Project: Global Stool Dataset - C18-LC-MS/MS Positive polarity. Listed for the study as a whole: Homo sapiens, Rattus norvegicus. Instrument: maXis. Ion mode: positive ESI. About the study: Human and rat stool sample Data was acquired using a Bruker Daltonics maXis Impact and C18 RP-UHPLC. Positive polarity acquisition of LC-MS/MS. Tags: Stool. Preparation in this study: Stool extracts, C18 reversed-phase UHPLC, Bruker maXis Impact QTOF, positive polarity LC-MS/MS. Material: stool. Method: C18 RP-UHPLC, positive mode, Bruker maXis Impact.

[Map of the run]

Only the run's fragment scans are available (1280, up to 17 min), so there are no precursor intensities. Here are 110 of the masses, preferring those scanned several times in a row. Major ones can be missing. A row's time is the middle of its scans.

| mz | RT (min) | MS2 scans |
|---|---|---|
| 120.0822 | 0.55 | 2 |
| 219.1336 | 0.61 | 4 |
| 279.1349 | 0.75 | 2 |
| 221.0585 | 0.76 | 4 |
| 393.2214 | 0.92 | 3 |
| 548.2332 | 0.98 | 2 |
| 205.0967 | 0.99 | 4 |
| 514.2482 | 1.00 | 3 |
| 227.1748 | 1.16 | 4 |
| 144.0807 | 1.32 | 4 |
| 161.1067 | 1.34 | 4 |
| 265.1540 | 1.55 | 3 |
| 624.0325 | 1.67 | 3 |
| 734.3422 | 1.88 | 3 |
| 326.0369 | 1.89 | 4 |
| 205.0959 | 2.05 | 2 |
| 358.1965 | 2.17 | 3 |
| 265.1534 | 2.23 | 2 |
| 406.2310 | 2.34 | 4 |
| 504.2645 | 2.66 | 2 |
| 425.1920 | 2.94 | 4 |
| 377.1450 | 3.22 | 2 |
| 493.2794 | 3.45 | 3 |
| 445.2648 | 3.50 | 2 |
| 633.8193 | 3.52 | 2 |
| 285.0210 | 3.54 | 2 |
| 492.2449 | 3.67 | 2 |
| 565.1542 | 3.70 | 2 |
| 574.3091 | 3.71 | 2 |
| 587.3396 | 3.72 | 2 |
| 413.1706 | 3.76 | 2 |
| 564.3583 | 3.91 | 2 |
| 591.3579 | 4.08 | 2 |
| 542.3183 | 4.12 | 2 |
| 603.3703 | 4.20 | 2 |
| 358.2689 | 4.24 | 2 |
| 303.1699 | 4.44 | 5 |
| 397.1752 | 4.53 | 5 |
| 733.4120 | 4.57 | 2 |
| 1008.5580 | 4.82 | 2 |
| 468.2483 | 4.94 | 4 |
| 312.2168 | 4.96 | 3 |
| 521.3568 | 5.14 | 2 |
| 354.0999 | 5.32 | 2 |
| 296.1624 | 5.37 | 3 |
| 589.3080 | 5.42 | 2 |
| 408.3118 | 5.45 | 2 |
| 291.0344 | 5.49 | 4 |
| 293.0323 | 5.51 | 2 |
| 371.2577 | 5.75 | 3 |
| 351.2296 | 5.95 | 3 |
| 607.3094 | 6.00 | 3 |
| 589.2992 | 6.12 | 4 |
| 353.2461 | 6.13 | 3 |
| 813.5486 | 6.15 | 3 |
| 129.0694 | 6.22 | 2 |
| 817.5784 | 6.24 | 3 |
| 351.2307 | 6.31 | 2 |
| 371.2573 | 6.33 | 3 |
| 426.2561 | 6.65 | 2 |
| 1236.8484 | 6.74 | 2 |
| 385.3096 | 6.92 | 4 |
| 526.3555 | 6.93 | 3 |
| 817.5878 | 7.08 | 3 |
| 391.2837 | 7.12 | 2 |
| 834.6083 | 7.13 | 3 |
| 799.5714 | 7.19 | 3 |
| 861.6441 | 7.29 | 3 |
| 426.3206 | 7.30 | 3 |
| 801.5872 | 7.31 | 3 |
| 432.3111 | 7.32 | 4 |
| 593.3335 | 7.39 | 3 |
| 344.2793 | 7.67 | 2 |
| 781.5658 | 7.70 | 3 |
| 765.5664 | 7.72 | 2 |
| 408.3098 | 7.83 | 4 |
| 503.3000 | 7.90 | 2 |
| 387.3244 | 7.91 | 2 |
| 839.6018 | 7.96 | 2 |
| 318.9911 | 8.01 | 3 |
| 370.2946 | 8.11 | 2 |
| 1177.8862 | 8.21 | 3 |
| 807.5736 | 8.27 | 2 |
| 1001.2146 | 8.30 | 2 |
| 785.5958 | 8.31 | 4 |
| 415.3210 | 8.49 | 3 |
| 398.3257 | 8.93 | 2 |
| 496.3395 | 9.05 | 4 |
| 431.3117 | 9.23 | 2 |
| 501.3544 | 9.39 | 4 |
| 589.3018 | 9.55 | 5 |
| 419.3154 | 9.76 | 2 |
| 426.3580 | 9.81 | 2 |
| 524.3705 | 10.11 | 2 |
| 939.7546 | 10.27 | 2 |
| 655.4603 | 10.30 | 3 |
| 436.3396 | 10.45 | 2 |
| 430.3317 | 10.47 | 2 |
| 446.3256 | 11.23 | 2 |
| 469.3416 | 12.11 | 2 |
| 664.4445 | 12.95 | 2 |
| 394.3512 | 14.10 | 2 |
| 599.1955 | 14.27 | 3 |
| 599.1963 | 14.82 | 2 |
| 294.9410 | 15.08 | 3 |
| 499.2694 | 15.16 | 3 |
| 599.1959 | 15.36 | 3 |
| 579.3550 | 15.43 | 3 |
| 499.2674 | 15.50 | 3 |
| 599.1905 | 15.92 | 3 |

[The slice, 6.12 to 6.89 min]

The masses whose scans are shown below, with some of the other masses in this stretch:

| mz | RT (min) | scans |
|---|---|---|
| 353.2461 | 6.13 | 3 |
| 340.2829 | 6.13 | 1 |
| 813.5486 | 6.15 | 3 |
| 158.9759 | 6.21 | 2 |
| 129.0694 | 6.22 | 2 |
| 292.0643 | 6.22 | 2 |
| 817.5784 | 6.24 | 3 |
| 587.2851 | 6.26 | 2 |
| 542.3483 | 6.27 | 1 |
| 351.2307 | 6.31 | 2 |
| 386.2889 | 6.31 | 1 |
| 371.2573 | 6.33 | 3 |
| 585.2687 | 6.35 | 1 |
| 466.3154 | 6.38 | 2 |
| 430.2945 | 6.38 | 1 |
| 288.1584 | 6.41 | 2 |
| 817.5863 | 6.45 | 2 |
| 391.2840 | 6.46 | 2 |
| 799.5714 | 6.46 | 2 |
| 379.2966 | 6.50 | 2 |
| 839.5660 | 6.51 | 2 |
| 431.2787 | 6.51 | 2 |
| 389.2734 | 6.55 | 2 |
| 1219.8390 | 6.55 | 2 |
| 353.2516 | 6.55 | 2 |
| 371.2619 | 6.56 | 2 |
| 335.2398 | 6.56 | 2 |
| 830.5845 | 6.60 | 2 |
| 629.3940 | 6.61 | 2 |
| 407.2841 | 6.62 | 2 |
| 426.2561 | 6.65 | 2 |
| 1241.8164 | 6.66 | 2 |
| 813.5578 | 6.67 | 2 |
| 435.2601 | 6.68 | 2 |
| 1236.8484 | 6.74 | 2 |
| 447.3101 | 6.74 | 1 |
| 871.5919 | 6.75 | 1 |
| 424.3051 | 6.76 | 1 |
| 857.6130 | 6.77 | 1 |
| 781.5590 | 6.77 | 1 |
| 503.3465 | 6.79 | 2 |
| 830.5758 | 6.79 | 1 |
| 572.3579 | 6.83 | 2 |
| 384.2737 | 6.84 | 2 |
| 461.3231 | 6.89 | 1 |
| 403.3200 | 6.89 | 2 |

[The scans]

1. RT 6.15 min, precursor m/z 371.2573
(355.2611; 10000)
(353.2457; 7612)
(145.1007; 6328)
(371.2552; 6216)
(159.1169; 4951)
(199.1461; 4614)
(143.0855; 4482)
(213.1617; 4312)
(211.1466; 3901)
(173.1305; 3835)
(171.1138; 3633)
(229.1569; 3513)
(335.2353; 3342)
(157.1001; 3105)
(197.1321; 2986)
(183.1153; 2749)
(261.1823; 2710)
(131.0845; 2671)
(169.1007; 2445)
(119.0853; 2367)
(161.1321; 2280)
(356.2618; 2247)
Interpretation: Composition C24H35O3+; not identified further. Estimated probability 1.00. Likely class: Steroids and steroid derivatives.
Fragment ions: 119.0853: C9H11+; 131.0845: C10H11+; 143.0855: C11H11+; 145.1007: C11H13+; 157.1001: C12H13+; 159.1169: C12H15+; 161.1321: C12H17+; 169.1007: C13H13+; 183.1153: C14H15+; 197.1321: C15H17+; 211.1466: C16H19+; 229.1569: C16H21O+; 335.2353: C24H31O+ loss of 2 H2O; 353.2457: C24H33O2+ loss of H2O; 371.2552: precursor

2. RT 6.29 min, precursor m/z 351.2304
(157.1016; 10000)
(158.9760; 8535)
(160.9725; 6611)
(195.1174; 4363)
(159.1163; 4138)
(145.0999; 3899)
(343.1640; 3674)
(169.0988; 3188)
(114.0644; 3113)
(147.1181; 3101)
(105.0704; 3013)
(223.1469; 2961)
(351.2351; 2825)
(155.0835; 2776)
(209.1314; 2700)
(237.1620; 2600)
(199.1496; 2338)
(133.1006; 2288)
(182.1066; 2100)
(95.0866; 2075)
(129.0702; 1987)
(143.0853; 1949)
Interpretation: Best ion formula, uncertain: C24H31O2+.

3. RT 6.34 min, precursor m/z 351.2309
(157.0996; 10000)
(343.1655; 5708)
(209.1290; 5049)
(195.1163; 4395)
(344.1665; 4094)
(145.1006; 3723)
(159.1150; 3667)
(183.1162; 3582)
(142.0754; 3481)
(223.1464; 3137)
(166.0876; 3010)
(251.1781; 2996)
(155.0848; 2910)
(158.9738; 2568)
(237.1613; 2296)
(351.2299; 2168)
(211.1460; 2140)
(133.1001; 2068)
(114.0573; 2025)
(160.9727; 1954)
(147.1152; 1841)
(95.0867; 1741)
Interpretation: Best ion formula, uncertain: C24H31O2+. This scan alone may not settle the call. Some main peaks are unassigned, so the spectrum may be mixed.

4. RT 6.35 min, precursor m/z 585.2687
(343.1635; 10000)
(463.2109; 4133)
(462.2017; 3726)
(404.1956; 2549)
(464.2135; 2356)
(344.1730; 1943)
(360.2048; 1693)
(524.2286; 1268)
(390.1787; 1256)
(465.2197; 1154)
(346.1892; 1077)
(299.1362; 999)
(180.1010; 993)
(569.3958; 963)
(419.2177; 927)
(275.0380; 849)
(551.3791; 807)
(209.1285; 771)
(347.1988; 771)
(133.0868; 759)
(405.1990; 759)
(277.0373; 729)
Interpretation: Best ion formula, uncertain: C33H37N4O6+. Estimated probability 0.74. Likely class: Tetrapyrroles and derivatives.
Fragment ions: 180.1010: C10H14NO2+; 209.1285: C11H17N2O2+; 343.1635: C19H23N2O4+; 344.1730: C22H22N3O+; 346.1892: C22H24N3O+; 347.1988: C24H27O2+; 360.2048: C23H26N3O+; 390.1787: C23H24N3O3+; 404.1956: C24H26N3O3+; 419.2177: C22H31N2O6+; 462.2017: C26H28N3O5+; 524.2286: C32H32N2O5+•

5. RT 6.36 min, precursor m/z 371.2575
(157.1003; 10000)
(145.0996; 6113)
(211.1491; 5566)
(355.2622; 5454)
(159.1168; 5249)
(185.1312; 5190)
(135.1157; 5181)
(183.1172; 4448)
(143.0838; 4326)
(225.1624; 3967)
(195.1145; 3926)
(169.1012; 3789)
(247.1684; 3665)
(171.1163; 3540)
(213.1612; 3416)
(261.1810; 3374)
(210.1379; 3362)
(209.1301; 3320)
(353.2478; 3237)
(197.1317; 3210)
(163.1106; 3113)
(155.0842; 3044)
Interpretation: Likely formula C24H38O5 ([M+H-2H2O]+, ion C24H35O3+). Estimated probability 0.76. Likely class: Steroids and steroid derivatives. This scan alone may not settle the call.
Fragment ions: 135.1157: C10H15+; 155.0842: C12H11+; 157.1003: C12H13+; 159.1168: C12H15+; 163.1106: C11H15O+; 169.1012: C13H13+; 171.1163: C13H15+; 183.1172: C14H15+; 185.1312: C14H17+; 197.1317: C15H17+; 225.1624: C17H21+; 247.1684: C16H23O2+; 353.2478: C24H33O2+ loss of H2O
Chance of each structure for C24H38O5 [M+H-2H2O]+: CC(CCC(=O)O)C1CCC2C3C(O)CC4CC(O)CCC4(C)C3C=C(O)C12C 0.17; none of these 0.83

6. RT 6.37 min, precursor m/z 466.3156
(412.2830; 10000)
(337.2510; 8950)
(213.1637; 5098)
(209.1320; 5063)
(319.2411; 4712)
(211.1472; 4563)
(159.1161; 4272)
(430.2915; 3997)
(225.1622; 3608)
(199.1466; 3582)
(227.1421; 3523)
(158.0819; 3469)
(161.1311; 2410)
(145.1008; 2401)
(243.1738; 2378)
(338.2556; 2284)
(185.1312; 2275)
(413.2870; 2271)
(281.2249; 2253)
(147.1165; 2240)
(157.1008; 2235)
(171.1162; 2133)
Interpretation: Level 3: C26H43NO6 | [M+H]+ | glycocholic acid or isomer | CC(CCC(=O)NCC(=O)O)C1CCC2C3C(O)CC4CC(O)CCC4(C)C3CC(O)C12C Alternative with the same formula: glycohyocholic acid (CC(CCC(=O)NCC(=O)O)C1CCC2C3C(O)C(O)C4CC(O)CCC4(C)C3CCC12C). Compound class: Steroids and steroid derivatives.
Fragment ions: 145.1008: C11H13+; 147.1165: C11H15+; 157.1008: C12H13+; 159.1161: C12H15+; 161.1311: C12H17+; 171.1162: C13H15+; 185.1312: C14H17+; 199.1466: C15H19+; 209.1320: C16H17+; 211.1472: C16H19+; 213.1637: C16H21+; 225.1622: C17H21+; 227.1421: C16H19O+; 243.1738: C17H23O+; 319.2411: C24H31+; 337.2510: C24H33O+; 412.2830: C26H38NO3+ loss of 3 H2O

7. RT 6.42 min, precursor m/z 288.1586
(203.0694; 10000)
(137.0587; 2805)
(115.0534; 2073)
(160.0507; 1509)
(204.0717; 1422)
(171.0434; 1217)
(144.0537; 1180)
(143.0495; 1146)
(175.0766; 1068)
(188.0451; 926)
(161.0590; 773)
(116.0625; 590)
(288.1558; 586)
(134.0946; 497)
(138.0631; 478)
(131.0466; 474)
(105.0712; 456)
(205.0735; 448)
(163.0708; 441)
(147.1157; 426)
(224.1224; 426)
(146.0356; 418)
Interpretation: Composition C17H22NO3+; not identified further. Estimated probability 1.00. Likely class: Phenols.
Fragment ions: 115.0534: C9H7+; 137.0587: C8H9O2+; 143.0495: C10H7O+; 147.1157: C11H15+; 160.0507: C10H8O2+•; 161.0590: C10H9O2+; 171.0434: C11H7O2+; 203.0694: C12H11O3+ loss of C5H11N; 288.1558: precursor

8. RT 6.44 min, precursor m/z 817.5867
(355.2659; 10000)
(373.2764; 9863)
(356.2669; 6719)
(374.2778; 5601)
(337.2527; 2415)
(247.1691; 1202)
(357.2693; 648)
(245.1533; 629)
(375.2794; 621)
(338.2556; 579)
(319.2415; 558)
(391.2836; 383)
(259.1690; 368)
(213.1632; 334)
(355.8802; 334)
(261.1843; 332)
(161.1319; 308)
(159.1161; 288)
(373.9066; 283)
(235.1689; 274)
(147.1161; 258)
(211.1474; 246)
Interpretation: Best ion formula, uncertain: C48H81O10+. Another ion of the same compound would help confirm this.

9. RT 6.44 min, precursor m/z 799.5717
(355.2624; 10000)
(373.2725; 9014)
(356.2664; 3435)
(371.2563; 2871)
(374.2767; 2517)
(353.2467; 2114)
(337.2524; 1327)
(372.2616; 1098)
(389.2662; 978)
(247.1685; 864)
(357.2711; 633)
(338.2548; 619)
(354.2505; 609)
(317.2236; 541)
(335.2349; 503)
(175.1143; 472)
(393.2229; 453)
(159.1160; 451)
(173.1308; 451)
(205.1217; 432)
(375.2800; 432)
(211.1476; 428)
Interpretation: Composition C48H79O9+; not identified further. Another ion of the same compound would help confirm this. Estimated probability 0.95.
Fragment ions: 159.1160: C12H15+; 205.1217: C13H17O2+; 211.1476: C16H19+; 247.1685: C16H23O2+; 317.2236: C24H29+; 335.2349: C24H31O+; 337.2524: C24H33O+; 353.2467: C24H33O2+; 355.2624: C24H35O2+; 371.2563: C24H35O3+; 373.2725: C24H37O3+; 389.2662: C24H37O4+

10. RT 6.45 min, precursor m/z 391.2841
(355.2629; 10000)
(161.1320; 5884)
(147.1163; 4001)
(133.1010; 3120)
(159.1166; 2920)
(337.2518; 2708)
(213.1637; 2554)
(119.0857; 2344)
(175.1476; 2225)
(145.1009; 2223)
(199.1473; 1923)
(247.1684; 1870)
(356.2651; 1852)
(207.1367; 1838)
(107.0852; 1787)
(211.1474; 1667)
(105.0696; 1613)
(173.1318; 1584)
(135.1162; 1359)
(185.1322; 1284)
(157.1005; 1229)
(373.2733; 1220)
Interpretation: Likely formula C24H38O4 ([M+H]+, ion C24H39O4+). Estimated probability 0.79. Likely class: Steroids and steroid derivatives.
Fragment ions: 105.0696: C8H9+; 107.0852: C8H11+; 119.0857: C9H11+; 133.1010: C10H13+; 135.1162: C10H15+; 145.1009: C11H13+; 147.1163: C11H15+; 157.1005: C12H13+; 159.1166: C12H15+; 161.1320: C12H17+; 173.1318: C13H17+; 175.1476: C13H19+; 185.1322: C14H17+; 199.1473: C15H19+; 207.1367: C13H19O2+; 211.1474: C16H19+; 213.1637: C16H21+; 247.1684: C16H23O2+; 337.2518: C24H33O+ loss of 3 H2O; 355.2629: C24H35O2+ loss of 2 H2O; 373.2733: C24H37O3+ loss of H2O
Chance of each structure: CC(CCC(=O)O)C1CCC2C3CC(=O)C4CC(O)CCC4(C)C3CCC12C as [M+H]+ 0.16; 3beta,7beta-Dihydroxychol-5-en-24-oic Acid, CC(CCC(=O)O)C1CCC2C3C(O)C=C4CC(O)CCC4(C)C3CCC12C as [M+H]+ 0.06; Muricholic acid, CC(CCC(=O)O)C1CCC2C3C(O)C(O)C4CC(O)CCC4(C)C3CCC12C as [M+H-H2O]+ 0.04; 12alpha-hydroxy-3-oxo-5beta-cholan-24-oate, CC(CCC(=O)O)C1CCC2C3CCC4CC(=O)CCC4(C)C3CC(O)C12C as [M+H]+ 0.04; none of these 0.70

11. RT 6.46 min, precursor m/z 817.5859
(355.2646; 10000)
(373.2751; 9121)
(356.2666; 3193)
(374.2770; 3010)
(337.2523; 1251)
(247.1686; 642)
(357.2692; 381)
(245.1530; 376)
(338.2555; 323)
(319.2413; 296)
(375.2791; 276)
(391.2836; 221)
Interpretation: Composition C48H81O10+; not identified further. Estimated probability 1.00. Likely class: Steroids and steroid derivatives.
Fragment ions: 247.1686: C16H23O2+; 337.2523: C24H33O+; 355.2646: C24H35O2+; 373.2751: C24H37O3+

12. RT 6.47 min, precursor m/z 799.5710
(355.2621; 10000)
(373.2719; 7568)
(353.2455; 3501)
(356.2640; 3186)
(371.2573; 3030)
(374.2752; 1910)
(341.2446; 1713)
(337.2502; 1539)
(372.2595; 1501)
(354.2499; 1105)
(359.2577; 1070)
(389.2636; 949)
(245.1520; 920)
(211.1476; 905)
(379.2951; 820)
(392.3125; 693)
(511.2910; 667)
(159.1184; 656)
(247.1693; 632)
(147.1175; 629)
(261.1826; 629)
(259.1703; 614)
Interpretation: Composition C48H79O9+; not identified further. Another ion of the same compound would help confirm this. Estimated probability 0.97.
Fragment ions: 147.1175: C11H15+; 211.1476: C16H19+; 245.1520: C16H21O2+; 247.1693: C16H23O2+; 261.1826: C17H25O2+; 337.2502: C24H33O+; 341.2446: C23H33O2+; 353.2455: C24H33O2+; 355.2621: C24H35O2+; 359.2577: C23H35O3+; 371.2573: C24H35O3+; 373.2719: C24H37O3+; 511.2910: C27H43O9+

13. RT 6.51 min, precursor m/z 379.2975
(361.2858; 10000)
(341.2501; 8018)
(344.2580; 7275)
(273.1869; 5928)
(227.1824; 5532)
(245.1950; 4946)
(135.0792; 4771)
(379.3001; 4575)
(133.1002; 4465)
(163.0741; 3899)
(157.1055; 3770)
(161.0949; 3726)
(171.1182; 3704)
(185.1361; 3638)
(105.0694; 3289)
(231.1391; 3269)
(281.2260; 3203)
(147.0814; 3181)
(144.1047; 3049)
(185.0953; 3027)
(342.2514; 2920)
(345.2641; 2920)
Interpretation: Precursor loses H2O to 361.2858. Fragments with one fitting formula: 133.1002 C10H13+, 105.0694 C8H9+. Formula: undetermined. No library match.

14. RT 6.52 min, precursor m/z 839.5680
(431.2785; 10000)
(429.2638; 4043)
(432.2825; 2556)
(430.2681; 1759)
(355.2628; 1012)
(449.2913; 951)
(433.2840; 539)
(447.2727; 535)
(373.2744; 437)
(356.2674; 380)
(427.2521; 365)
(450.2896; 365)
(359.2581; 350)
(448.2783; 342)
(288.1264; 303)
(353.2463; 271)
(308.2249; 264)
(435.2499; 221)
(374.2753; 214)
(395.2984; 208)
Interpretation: Composition C48H80NaO10+; not identified further. Estimated probability 1.00. Likely class: Steroids and steroid derivatives.
Fragment ions: 355.2628: C24H35O2+; 373.2744: C24H37O3+; 429.2638: C26H37O5+; 449.2913: C26H41O6+

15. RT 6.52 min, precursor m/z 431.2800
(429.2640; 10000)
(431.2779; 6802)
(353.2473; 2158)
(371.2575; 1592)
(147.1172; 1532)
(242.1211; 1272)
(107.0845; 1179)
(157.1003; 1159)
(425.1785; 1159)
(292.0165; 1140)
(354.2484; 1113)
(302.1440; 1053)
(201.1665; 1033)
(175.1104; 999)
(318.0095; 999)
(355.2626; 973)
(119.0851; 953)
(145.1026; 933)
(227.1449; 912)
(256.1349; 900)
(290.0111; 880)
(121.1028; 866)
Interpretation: Best ion formula, uncertain: C26H39O5+.

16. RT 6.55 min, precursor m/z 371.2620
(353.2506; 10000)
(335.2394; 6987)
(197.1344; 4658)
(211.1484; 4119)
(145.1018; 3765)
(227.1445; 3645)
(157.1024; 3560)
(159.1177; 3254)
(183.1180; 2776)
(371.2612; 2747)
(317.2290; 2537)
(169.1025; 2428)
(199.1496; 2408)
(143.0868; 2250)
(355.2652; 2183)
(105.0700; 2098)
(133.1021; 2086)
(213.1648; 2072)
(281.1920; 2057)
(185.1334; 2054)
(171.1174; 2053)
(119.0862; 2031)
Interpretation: Precursor loses H2O to 353.2506, 2 H2O to 335.2394, 3 H2O to 317.2290. Fragments with one fitting formula: 171.1174 C13H15+, 145.1018 C11H13+, 119.0862 C9H11+, 105.0700 C8H9+. Candidate ion formulas, none certain: C21H39O3S+, score 0.19. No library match.

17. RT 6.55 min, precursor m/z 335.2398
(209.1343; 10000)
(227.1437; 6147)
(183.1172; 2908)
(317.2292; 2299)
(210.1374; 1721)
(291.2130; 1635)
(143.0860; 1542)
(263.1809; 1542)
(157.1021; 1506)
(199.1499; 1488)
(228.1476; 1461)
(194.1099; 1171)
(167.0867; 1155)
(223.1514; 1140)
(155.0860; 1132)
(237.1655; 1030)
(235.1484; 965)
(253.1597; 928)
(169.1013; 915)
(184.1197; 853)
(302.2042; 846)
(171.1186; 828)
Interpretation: Precursor loses H2O to 317.2292. Formula: undetermined. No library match.

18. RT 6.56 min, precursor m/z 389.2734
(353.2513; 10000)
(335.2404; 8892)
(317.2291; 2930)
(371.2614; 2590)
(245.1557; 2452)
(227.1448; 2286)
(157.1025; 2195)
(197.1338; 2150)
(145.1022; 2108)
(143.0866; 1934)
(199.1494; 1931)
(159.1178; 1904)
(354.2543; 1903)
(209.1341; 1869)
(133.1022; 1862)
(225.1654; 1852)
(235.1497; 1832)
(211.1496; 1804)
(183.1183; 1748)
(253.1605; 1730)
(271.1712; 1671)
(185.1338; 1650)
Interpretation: Precursor loses H2O to 371.2614, 2 H2O to 353.2513, 3 H2O to 335.2404. Formula: undetermined. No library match.

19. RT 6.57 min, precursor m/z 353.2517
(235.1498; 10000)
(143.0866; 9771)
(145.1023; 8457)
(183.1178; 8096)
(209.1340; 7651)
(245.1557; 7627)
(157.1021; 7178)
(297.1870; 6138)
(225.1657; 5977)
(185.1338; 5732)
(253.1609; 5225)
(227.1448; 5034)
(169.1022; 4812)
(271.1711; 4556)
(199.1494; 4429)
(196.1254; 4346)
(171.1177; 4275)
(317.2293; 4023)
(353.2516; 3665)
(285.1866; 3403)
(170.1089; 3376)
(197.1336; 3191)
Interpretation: Precursor loses 2 H2O to 317.2293. Formula: undetermined. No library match.

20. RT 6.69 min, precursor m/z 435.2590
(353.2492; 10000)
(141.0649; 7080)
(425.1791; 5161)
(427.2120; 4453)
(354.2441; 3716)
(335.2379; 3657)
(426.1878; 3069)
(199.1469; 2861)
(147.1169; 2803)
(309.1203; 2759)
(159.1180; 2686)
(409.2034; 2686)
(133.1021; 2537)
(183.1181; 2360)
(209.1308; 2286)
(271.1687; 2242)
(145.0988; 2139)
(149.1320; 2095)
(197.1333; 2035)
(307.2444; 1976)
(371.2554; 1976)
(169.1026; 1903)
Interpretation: Fragments with one fitting formula: 149.1320 C11H17+, 147.1169 C11H15+, 141.0649 C6H9N2O2+. Formula: undetermined. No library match.

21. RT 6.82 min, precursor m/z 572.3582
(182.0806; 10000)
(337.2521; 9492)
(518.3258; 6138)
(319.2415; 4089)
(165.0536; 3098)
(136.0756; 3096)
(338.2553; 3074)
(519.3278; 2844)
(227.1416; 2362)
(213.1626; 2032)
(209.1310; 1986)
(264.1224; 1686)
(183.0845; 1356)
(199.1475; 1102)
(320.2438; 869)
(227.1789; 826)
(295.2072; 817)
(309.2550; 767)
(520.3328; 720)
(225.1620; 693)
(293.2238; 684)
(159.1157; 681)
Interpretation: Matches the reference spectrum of Tyr-CA. Formula C33H49NO7, ion [M+H]+, structure CC(CCC(=O)NC(Cc1ccc(O)cc1)C(=O)O)C1CCC2C3C(O)CC4CC(O)CCC4(C)C3CC(O)C12C.
Fragment ions: 136.0756: C8H10NO+ tyrosine immonium; 159.1157: C12H15+; 165.0536: C9H9O3+; 182.0806: C9H12NO3+; 199.1475: C15H19+; 209.1310: C16H17+; 213.1626: C16H21+; 225.1620: C17H21+; 227.1416: C16H19O+; 227.1789: C17H23+; 264.1224: C14H18NO4+; 293.2238: C22H29+; 309.2550: C23H33+; 319.2415: C24H31+; 337.2521: C24H33O+; 518.3258: C33H44NO4+ loss of 3 H2O

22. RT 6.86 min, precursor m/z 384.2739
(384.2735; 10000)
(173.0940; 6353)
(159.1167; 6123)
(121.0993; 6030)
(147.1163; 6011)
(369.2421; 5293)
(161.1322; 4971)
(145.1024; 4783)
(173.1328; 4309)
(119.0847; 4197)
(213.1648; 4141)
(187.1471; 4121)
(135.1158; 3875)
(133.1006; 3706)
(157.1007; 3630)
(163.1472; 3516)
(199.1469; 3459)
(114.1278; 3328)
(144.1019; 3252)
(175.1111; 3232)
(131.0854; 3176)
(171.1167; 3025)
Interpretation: Best ion formula, uncertain: C21H38NO5+. Estimated probability 0.66. Likely class: Steroids and steroid derivatives.
Fragment ions: 114.1278: C7H16N+; 119.0847: C9H11+; 131.0854: C10H11+; 133.1006: C10H13+; 135.1158: C10H15+; 144.1019: C7H14NO2+; 147.1163: C11H15+; 157.1007: C12H13+; 159.1167: C12H15+; 161.1322: C12H17+; 163.1472: C12H19+; 171.1167: C13H15+; 173.1328: C13H17+; 175.1111: C12H15O+; 187.1471: C14H19+; 199.1469: C15H19+; 384.2735: precursor

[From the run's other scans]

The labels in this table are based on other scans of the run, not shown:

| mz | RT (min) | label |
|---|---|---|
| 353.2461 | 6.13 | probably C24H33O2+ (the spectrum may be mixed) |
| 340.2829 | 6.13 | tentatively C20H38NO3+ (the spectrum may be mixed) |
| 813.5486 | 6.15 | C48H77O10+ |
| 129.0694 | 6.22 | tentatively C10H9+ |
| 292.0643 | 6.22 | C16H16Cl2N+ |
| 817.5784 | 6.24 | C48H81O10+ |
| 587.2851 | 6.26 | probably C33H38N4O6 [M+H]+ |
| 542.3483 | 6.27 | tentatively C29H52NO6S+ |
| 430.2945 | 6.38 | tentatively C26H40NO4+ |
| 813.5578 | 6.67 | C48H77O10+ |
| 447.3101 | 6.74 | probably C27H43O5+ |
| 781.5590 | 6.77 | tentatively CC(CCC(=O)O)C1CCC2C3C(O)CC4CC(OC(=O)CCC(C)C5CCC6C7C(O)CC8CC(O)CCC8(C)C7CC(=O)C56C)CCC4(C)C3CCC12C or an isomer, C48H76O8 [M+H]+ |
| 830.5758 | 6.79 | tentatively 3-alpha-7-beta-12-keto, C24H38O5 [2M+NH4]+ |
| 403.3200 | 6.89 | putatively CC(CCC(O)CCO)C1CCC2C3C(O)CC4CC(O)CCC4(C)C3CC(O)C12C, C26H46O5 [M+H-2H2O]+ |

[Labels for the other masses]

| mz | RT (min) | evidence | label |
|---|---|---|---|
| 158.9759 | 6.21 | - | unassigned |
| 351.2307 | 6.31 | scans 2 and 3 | tentatively C24H31O2+ |
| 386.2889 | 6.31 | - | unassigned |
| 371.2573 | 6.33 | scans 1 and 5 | probably C24H38O5 [M+H-2H2O]+ |
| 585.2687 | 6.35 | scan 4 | tentatively C33H37N4O6+ |
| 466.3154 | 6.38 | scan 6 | tentatively glycocholic acid or an isomer, C26H43NO6 [M+H]+ |
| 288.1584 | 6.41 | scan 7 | C17H22NO3+ |
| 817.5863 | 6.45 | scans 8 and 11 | tentatively C48H81O10+ |
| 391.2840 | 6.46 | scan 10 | probably C24H38O4 [M+H]+ |
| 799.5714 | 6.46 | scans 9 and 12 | probably C48H79O9+ |
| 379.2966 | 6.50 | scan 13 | unassigned |
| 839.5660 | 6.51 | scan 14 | C48H80NaO10+ |
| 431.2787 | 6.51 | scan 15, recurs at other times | tentatively C26H39O5+ (perhaps background, or a peak's tail) |
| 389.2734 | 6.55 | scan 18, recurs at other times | unassigned (perhaps background, or a peak's tail) |
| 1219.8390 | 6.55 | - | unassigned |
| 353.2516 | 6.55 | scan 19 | unassigned |
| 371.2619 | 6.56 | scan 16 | unassigned |
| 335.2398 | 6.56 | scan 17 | unassigned |
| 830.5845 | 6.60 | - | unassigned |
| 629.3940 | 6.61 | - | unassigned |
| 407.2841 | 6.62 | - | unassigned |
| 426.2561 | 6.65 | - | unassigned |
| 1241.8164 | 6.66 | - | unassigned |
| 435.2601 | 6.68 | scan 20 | unassigned |
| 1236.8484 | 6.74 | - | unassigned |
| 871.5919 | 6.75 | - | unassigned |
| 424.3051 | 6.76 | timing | probably [M+NH4]+ of the molecule that gives 830.5758 (tentatively 3-alpha-7-beta-12-keto) |
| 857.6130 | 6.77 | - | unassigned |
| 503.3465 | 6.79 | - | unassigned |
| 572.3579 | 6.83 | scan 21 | putatively Tyr-CA, C33H49NO7 [M+H]+ |
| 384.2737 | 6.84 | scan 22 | tentatively C21H38NO5+ |
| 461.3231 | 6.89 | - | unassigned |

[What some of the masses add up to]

- At 6.79 min, 2 masses probably come from one molecule, tentatively 3-alpha-7-beta-12-keto (C24H38O5): 830.5758 [2M+NH4]+ and 424.3051 [M+NH4]+.